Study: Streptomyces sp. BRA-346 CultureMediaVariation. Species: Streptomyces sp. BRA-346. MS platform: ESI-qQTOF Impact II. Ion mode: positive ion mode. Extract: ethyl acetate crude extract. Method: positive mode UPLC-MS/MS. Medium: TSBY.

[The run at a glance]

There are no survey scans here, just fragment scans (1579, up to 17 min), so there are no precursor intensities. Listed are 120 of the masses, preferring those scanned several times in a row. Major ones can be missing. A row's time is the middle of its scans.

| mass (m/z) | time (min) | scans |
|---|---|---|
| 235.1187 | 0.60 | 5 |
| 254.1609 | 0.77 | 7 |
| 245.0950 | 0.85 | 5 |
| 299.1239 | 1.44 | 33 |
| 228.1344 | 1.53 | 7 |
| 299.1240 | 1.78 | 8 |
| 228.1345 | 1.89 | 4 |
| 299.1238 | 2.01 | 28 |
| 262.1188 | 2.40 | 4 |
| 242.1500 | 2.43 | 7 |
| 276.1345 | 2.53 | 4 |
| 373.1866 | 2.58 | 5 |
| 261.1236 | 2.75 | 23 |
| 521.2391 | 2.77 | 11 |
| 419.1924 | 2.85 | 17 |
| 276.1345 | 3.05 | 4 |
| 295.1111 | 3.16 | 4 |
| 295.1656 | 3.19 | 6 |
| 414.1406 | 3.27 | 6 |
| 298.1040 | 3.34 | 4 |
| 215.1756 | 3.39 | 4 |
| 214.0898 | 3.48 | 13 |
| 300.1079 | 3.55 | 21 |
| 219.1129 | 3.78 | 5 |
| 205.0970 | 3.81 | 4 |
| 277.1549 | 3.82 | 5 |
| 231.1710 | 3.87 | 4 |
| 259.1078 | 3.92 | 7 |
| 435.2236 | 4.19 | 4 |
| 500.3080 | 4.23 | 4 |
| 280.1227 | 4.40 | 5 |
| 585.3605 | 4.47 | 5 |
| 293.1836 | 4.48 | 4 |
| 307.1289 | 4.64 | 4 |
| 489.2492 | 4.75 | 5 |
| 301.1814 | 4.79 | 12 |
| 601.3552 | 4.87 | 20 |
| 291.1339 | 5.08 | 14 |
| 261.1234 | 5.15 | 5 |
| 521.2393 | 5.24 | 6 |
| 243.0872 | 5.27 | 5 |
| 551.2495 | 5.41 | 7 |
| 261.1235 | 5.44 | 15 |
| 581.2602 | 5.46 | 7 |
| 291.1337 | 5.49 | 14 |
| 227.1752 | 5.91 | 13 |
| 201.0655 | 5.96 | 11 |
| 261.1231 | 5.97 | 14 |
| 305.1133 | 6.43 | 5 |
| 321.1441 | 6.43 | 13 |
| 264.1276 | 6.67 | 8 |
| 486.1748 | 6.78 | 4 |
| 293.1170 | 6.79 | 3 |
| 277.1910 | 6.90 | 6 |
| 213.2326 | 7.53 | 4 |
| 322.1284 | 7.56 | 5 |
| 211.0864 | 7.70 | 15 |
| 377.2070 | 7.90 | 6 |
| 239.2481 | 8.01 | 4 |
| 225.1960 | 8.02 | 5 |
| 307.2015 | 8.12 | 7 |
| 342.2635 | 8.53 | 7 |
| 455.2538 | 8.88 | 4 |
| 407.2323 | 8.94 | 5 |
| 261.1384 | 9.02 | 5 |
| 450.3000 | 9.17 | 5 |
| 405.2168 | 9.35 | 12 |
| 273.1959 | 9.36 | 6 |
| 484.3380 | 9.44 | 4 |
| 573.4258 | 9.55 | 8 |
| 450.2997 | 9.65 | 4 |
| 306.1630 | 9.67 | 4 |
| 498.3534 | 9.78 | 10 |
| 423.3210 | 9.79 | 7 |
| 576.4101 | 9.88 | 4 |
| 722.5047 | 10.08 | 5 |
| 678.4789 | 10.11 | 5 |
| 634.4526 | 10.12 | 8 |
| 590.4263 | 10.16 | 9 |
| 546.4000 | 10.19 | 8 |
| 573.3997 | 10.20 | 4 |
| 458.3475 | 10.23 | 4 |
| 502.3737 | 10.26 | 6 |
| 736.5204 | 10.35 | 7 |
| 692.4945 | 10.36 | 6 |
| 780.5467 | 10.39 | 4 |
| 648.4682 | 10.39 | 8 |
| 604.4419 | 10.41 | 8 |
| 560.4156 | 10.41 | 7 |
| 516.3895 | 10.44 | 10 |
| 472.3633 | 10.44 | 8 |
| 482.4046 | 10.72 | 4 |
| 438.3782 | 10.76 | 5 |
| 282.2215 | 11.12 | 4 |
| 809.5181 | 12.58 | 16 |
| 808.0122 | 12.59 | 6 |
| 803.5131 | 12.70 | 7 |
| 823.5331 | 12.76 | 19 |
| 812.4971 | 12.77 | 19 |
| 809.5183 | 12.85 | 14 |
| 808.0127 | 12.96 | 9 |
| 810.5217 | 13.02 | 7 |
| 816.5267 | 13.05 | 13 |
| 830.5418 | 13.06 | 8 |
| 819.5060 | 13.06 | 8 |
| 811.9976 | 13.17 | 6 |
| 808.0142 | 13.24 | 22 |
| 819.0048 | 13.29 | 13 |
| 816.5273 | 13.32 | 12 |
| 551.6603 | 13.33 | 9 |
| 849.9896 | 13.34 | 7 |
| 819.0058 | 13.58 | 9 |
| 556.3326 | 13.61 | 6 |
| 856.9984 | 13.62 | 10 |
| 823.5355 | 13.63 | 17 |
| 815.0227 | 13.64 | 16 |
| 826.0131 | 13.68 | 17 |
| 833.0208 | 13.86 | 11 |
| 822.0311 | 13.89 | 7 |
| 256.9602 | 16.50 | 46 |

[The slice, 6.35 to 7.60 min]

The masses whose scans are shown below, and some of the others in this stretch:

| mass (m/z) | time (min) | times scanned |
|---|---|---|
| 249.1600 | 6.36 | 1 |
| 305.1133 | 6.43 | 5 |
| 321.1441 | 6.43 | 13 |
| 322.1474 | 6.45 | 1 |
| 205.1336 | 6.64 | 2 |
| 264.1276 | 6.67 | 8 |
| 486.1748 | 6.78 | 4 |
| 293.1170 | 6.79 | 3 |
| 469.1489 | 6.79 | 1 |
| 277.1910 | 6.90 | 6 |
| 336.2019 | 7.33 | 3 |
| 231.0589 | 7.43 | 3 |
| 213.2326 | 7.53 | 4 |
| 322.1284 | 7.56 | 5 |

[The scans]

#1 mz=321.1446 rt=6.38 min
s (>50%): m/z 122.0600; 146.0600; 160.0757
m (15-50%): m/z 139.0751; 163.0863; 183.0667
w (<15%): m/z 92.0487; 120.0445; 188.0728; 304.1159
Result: Tentative composition C16H21N2O5+. (p = 0.82).
Annotated peaks:
  92.0487 C6H6N+
  120.0445 C7H6NO+
  122.0600 C7H8NO+
  139.0751 C8H11O2+
  146.0600 C9H8NO+
  160.0757 C10H10NO+
  163.0863 C9H11N2O+

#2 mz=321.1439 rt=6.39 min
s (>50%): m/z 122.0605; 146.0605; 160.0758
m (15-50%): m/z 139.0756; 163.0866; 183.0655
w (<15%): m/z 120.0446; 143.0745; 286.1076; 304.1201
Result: Tentative composition C16H21N2O5+. (p = 0.82).
Annotated peaks:
  120.0446 C7H6NO+
  122.0605 C7H8NO+
  139.0756 C8H11O2+
  146.0605 C9H8NO+
  160.0758 C10H10NO+
  163.0866 C9H11N2O+
  183.0655 C9H11O4+
  286.1076 C16H16NO4+ (loss of H2O + NH3)

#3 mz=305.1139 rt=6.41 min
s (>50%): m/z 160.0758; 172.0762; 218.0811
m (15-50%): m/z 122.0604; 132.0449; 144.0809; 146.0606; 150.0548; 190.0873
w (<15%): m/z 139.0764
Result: Likely formula C15H16N2O5 ([M+H]+, ion C15H17N2O5+). (p = 0.81).
Annotated peaks:
  122.0604 C7H8NO+
  132.0449 C8H6NO+
  139.0764 C8H11O2+
  144.0809 C10H10N+
  146.0606 C9H8NO+
  150.0548 C8H8NO2+
  160.0758 C10H10NO+
  172.0762 C11H10NO+
  190.0873 C11H12NO2+
  218.0811 C12H12NO3+ (loss of C3H5NO2)

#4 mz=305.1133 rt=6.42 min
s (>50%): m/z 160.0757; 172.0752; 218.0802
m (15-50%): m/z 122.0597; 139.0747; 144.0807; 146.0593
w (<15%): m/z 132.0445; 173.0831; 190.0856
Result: Likely formula C15H16N2O5 ([M+H]+, ion C15H17N2O5+). (p = 0.82).
Annotated peaks:
  122.0597 C7H8NO+
  132.0445 C8H6NO+
  139.0747 C8H11O2+
  144.0807 C10H10N+
  146.0593 C9H8NO+
  160.0757 C10H10NO+
  172.0752 C11H10NO+
  190.0856 C11H12NO2+

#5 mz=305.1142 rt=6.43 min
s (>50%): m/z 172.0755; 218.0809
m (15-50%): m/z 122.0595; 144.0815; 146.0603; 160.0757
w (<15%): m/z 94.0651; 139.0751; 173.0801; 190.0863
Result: Likely formula C15H16N2O5 ([M+H]+, ion C15H17N2O5+). (p = 0.82).
Annotated peaks:
  94.0651 C6H8N+
  122.0595 C7H8NO+
  139.0751 C8H11O2+
  144.0815 C10H10N+
  146.0603 C9H8NO+
  160.0757 C10H10NO+
  172.0755 C11H10NO+
  190.0863 C11H12NO2+
  218.0809 C12H12NO3+ (loss of C3H5NO2)

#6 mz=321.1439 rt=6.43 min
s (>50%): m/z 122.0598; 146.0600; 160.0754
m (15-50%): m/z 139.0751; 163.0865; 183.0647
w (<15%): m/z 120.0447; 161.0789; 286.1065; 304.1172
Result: Tentative composition C16H21N2O5+. (p = 0.82).
Annotated peaks:
  120.0447 C7H6NO+
  122.0598 C7H8NO+
  139.0751 C8H11O2+
  146.0600 C9H8NO+
  160.0754 C10H10NO+
  163.0865 C9H11N2O+
  183.0647 C9H11O4+
  286.1065 C16H16NO4+ (loss of H2O + NH3)
  304.1172 C16H18NO5+ (loss of NH3)

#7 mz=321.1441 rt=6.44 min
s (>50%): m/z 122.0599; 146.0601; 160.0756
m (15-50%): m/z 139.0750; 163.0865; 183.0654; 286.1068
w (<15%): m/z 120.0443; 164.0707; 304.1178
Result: Tentative composition C16H21N2O5+. (p = 0.82).
Annotated peaks:
  120.0443 C7H6NO+
  122.0599 C7H8NO+
  139.0750 C8H11O2+
  146.0601 C9H8NO+
  160.0756 C10H10NO+
  163.0865 C9H11N2O+
  164.0707 C9H10NO2+
  183.0654 C9H11O4+
  286.1068 C16H16NO4+ (loss of H2O + NH3)
  304.1178 C16H18NO5+ (loss of NH3)

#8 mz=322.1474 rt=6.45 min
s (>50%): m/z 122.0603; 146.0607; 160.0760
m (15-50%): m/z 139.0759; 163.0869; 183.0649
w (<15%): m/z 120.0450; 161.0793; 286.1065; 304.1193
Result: Tentative composition C16H21N2O5+. The selected precursor is its M+1 isotope peak. (p = 0.76)

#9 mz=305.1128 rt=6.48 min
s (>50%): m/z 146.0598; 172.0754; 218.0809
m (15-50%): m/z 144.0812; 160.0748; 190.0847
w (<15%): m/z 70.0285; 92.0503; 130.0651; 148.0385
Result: Likely formula C15H16N2O5 ([M+H]+, ion C15H17N2O5+). (p = 0.81).
Annotated peaks:
  70.0285 C3H4NO+
  92.0503 C6H6N+
  130.0651 C9H8N+
  144.0812 C10H10N+
  146.0598 C9H8NO+
  148.0385 C8H6NO2+
  172.0754 C11H10NO+
  218.0809 C12H12NO3+ (loss of C3H5NO2)

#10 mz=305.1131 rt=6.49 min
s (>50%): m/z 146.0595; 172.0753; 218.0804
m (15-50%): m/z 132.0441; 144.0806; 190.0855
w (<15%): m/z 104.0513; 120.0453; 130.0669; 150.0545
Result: Likely formula C15H16N2O5 ([M+H]+, ion C15H17N2O5+). (p = 0.82).
Annotated peaks:
  120.0453 C7H6NO+
  132.0441 C8H6NO+
  144.0806 C10H10N+
  146.0595 C9H8NO+
  150.0545 C8H8NO2+
  172.0753 C11H10NO+
  190.0855 C11H12NO2+
  218.0804 C12H12NO3+ (loss of C3H5NO2)

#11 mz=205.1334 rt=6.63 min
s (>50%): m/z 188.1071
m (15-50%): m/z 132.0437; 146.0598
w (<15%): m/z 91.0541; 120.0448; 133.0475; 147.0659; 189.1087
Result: The ion is C12H17N2O+. (p = 0.98).
Annotated peaks:
  120.0448 C7H6NO+ (loss of C5H11N)
  132.0437 C8H6NO+ (loss of C4H11N)
  146.0598 C9H8NO+ (loss of C3H9N)
  188.1071 C12H14NO+ (loss of NH3)
Candidates for C12H16N2O [M+H]+, with the chance of each:
  43% 2-(2-methylpropyl)-2,3-dihydro-1H-quinazolin-4-one, CC(C)CC1NC(=O)c2ccccc2N1
  57% something else

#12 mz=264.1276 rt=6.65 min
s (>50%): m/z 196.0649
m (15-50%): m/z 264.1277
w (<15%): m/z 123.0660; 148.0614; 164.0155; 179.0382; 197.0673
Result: Likely formula C12H17N5S ([M+H]+, ion C12H18N5S+). (p = 0.99). Class: Imidazopyrimidines.
Annotated peaks:
  148.0614 C6H6N5+
  196.0649 C7H10N5S+ (loss of C5H8)
  264.1277 C12H18N5S+ (precursor)
Candidates for C12H17N5S [M+H]+, with the chance of each:
  48% CSc1nc(NCC=C(C)C)c2ncn(C)c2n1
  5% CSc1nc(NCC=C(C)C)c2c(ncn2C)n1
  3% CSc1nc(NCC=C(C)C)c2n[nH]c(C)c2n1
  3% CSc1nc(NCC=C(C)C)c2[nH]c(C)nc2n1 (in silico)
  41% something else

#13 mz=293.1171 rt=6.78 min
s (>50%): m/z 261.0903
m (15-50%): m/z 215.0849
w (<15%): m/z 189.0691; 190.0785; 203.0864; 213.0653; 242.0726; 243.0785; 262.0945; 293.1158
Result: The ion is C19H17O3+. (p = 1.00). Class: Benzene and substituted derivatives.
Annotated peaks:
  189.0691 C15H9+
  203.0864 C16H11+ (loss of C3H6O3)
  215.0849 C17H11+ (loss of C2H6O3)
  261.0903 C18H13O2+ (loss of CH4O)
  293.1158 C19H17O3+ (precursor)

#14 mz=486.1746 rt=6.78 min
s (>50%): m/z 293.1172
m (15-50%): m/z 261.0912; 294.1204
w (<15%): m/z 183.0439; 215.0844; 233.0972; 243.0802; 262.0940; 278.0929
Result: C25H24O9, seen as [M+NH4]+. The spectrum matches Echoside B, COc1c(-c2ccccc2)cc(OC2OC(C(=O)O)C(O)C(O)C2O)c(-c2ccccc2)c1O (MSI level 2). A positional isomer or stereoisomer could give the same spectrum.
Annotated peaks:
  183.0439 C12H7O2+
  233.0972 C17H13O+
  243.0802 C18H11O+
  261.0912 C18H13O2+
  278.0929 C18H14O3+•
  293.1172 C19H17O3+

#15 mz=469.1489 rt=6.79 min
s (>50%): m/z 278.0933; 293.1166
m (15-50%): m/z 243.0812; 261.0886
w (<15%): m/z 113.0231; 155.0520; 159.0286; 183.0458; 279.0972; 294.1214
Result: Comes out with scan 14, and the two masses fit one molecule, C25H24O9, as [M+NH4]+ there and [M+H]+ here. [M+H]+ of C25H24O9; probably Echoside B, COc1c(-c2ccccc2)cc(OC2OC(C(=O)O)C(O)C(O)C2O)c(-c2ccccc2)c1O or a near isomer. (p = 0.84).
Annotated peaks:
  113.0231 C5H5O3+
  159.0286 C6H7O5+
  243.0812 C18H11O+
  278.0933 C18H14O3+•
  293.1166 C19H17O3+
Candidates for C25H24O9 [M+H]+, with the chance of each:
  38% Echoside B, COc1c(-c2ccccc2)cc(OC2OC(C(=O)O)C(O)C(O)C2O)c(-c2ccccc2)c1O
  62% something else

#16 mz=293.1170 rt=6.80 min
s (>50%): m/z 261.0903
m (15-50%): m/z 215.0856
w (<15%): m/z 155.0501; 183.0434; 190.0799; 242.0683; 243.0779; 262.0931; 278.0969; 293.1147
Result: Neutral losses: CH4O to 261.0903. Formula candidates: C19H17O3+, score 0.86. Assuming C19H17O3+: peaks explained: 261.0903 C18H13O2+, 215.0856 C17H11+, 155.0501 C11H7O+.

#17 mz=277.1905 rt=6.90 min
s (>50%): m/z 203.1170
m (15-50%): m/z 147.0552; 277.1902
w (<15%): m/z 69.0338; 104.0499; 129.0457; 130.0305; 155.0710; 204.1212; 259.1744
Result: Likely formula C16H24N2O2 ([M+H]+, ion C16H25N2O2+).

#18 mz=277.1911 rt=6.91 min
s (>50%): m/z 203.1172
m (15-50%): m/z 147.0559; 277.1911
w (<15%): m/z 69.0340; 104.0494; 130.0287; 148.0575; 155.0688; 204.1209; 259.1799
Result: Likely formula C16H24N2O2 ([M+H]+, ion C16H25N2O2+). (p = 0.99).
Annotated peaks:
  69.0340 C4H5O+
  104.0494 C7H6N+
  147.0559 C8H7N2O+
  203.1172 C12H15N2O+ (loss of C4H10O)
  259.1799 C16H23N2O+ (loss of H2O)
  277.1911 C16H25N2O2+ (precursor)
Candidates for C16H24N2O2 [M+H]+, with the chance of each:
  14% CCCCN(CCCC)C(=N)c1ccccc1C(=O)O (in silico)
  5% CCCCN(C=Nc1ccccc1C(=O)O)CCCC (in silico)
  4% 3,3-dibutoxyisoindol-1-amine, CCCCOC1(OCCCC)N=C(N)c2ccccc21
  77% something else

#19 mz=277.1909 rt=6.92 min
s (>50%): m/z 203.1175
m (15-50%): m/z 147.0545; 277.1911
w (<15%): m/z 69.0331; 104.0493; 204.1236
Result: Likely formula C16H24N2O2 ([M+H]+, ion C16H25N2O2+). (p = 0.98).
Annotated peaks:
  69.0331 C4H5O+
  104.0493 C7H6N+
  147.0545 C8H7N2O+
  203.1175 C12H15N2O+ (loss of C4H10O)
  277.1911 C16H25N2O2+ (precursor)
Candidates for C16H24N2O2 [M+H]+, with the chance of each:
  14% CCCCN(CCCC)C(=N)c1ccccc1C(=O)O (in silico)
  5% CCCCN(C=Nc1ccccc1C(=O)O)CCCC (in silico)
  4% 3,3-dibutoxyisoindol-1-amine, CCCCOC1(OCCCC)N=C(N)c2ccccc21
  77% something else

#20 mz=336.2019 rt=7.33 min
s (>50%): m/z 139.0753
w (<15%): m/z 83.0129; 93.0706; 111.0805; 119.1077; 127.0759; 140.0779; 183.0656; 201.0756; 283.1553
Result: Formula candidates: C15H30NO7+, score 0.67. Top candidate: [M+NH4]+ of C15H26O7. Assuming C15H30NO7+: peaks explained: 183.0656 C9H11O4+, 139.0753 C8H11O2+, 119.1077 C6H15O2+, 83.0129 C4H3O2+.

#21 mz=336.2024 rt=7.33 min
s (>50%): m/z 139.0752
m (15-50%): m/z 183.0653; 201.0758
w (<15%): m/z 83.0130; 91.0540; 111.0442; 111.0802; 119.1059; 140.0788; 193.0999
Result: Fragments with one fitting formula: 111.0442 C6H7O2+. Formula candidates: C15H30NO7+, score 0.27.

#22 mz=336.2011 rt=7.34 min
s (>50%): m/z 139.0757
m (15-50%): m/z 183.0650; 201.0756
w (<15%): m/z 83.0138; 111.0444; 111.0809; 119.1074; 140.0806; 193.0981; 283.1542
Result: Formula candidates: C15H30NO7+, score 0.73. Top candidate: [M+NH4]+ of C15H26O7. Assuming C15H30NO7+: fragments: 183.0650 C9H11O4+, 139.0757 C8H11O2+, 119.1074 C6H15O2+, 111.0444 C6H7O2+, 83.0138 C4H3O2+.

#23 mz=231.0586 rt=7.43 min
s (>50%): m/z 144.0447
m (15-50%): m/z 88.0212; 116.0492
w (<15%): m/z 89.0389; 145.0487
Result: Tentatively 3-(4,5-dihydro-1,3-thiazole-2-carbonyl)-1H-indole, O=C(C1=NCCS1)c1c[nH]c2ccccc12 (C12H10N2OS, [M+H]+). (p = 0.56). Class: Indoles and derivatives.
Annotated peaks:
  88.0212 C3H6NS+
  89.0389 C7H5+
  116.0492 C8H6N+
  144.0447 C9H6NO+ (loss of C3H5NS)
Candidates for C12H10N2OS [M+H]+, with the chance of each:
  56% 3-(4,5-dihydro-1,3-thiazole-2-carbonyl)-1H-indole, O=C(C1=NCCS1)c1c[nH]c2ccccc12
  44% something else

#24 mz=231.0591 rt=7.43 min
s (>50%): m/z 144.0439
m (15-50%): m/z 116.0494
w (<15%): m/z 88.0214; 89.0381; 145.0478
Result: Tentatively 3-(4,5-dihydro-1,3-thiazole-2-carbonyl)-1H-indole, O=C(C1=NCCS1)c1c[nH]c2ccccc12 (C12H10N2OS, [M+H]+). (p = 0.56). Class: Indoles and derivatives.
Annotated peaks:
  88.0214 C3H6NS+
  89.0381 C7H5+
  116.0494 C8H6N+
  144.0439 C9H6NO+ (loss of C3H5NS)
Candidates for C12H10N2OS [M+H]+, with the chance of each:
  56% 3-(4,5-dihydro-1,3-thiazole-2-carbonyl)-1H-indole, O=C(C1=NCCS1)c1c[nH]c2ccccc12
  44% something else

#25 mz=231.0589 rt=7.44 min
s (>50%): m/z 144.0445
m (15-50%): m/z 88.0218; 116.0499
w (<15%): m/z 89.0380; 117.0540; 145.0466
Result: Tentatively 3-(4,5-dihydro-1,3-thiazole-2-carbonyl)-1H-indole, O=C(C1=NCCS1)c1c[nH]c2ccccc12 (C12H10N2OS, [M+H]+). (p = 0.56).
Annotated peaks:
  88.0218 C3H6NS+
  89.0380 C7H5+
  116.0499 C8H6N+
  144.0445 C9H6NO+ (loss of C3H5NS)
Candidates for C12H10N2OS [M+H]+, with the chance of each:
  56% 3-(4,5-dihydro-1,3-thiazole-2-carbonyl)-1H-indole, O=C(C1=NCCS1)c1c[nH]c2ccccc12
  44% something else

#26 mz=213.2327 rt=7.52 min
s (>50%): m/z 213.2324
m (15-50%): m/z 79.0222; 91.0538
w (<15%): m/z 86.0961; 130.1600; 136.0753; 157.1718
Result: The ion is C13H29N2+. This scan alone may not settle the call.

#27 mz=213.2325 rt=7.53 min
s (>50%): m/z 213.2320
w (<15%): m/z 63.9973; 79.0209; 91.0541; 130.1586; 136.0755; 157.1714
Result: The ion is C13H29N2+. This scan alone may not settle the call.

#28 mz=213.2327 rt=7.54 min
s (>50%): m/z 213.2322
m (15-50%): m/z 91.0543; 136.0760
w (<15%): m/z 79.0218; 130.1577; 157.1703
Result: The ion is C13H29N2+. This scan alone may not settle the call.

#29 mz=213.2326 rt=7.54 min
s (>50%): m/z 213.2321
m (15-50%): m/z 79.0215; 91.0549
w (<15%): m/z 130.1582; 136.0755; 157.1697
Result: The ion is C13H29N2+. This scan alone may not settle the call.

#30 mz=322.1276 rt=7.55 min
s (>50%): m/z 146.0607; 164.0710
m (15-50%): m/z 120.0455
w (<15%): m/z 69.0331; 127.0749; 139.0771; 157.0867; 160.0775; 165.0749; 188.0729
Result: Likely formula C16H19NO6 ([M+H]+, ion C16H20NO6+). (p = 0.89).
Annotated peaks:
  69.0331 C4H5O+
  127.0749 C7H11O2+
  146.0607 C9H8NO+
  157.0867 C8H13O3+
  164.0710 C9H10NO2+

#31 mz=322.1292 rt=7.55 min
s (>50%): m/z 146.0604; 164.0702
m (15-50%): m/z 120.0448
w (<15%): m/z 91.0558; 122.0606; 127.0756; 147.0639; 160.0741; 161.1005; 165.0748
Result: Likely formula C16H19NO6 ([M+H]+, ion C16H20NO6+). (p = 0.89).
Annotated peaks:
  120.0448 C7H6NO+
  122.0606 C7H8NO+
  127.0756 C7H11O2+
  146.0604 C9H8NO+
  164.0702 C9H10NO2+

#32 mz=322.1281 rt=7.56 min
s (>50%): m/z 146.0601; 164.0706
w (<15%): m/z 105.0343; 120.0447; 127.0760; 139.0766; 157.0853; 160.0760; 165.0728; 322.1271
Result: The ion is C16H20NO6+. (p = 0.96).
Annotated peaks:
  120.0447 C7H6NO+
  127.0760 C7H11O2+
  146.0601 C9H8NO+
  160.0760 C10H10NO+
  164.0706 C9H10NO2+
  322.1271 C16H20NO6+ (precursor)

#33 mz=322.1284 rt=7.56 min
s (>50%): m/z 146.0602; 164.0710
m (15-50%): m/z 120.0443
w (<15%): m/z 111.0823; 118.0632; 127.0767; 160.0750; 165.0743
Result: Likely formula C16H19NO6 ([M+H]+, ion C16H20NO6+). (p = 0.89).
Annotated peaks:
  120.0443 C7H6NO+
  146.0602 C9H8NO+
  160.0750 C10H10NO+
  164.0710 C9H10NO2+

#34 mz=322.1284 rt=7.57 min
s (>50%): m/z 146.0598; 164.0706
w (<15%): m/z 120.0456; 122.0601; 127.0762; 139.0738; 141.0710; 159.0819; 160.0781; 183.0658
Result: Likely formula C16H19NO6 ([M+H]+, ion C16H20NO6+). (p = 0.88).
Annotated peaks:
  122.0601 C7H8NO+
  127.0762 C7H11O2+
  146.0598 C9H8NO+
  164.0706 C9H10NO2+

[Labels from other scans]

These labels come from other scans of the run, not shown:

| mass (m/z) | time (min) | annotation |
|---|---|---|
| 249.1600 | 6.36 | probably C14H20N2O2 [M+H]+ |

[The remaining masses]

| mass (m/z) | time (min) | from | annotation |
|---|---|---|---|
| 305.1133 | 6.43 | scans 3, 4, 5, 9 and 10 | probably C15H16N2O5 [M+H]+ |
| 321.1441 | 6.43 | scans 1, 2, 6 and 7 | tentatively C16H21N2O5+ |
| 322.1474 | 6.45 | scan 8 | perhaps an isotope peak of C16H21N2O5+ |
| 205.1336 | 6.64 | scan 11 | C12H17N2O+ |
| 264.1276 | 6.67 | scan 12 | probably C12H17N5S [M+H]+ |
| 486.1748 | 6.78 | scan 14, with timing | probably [M+NH4]+ of the molecule that gives 469.1489 (likely Echoside B or an isomer) |
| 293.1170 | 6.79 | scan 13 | C19H17O3+ |
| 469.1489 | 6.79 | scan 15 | likely Echoside B or an isomer, C25H24O9 [M+H]+ |
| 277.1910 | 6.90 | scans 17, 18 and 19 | probably C16H24N2O2 [M+H]+ |
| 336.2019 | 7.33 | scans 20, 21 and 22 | unassigned |
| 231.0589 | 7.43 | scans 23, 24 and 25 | tentatively 3-(4,5-dihydro-1,3-thiazole-2-carbonyl)-1H-indole, C12H10N2OS [M+H]+ |
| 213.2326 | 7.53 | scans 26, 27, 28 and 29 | probably C13H29N2+ |
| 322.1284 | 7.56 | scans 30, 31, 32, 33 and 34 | probably C16H19NO6 [M+H]+ |

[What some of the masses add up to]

- At 6.79 min, 2 masses probably come from one molecule, likely Echoside B or an isomer (C25H24O9): 469.1489 [M+H]+ and 486.1748 [M+NH4]+.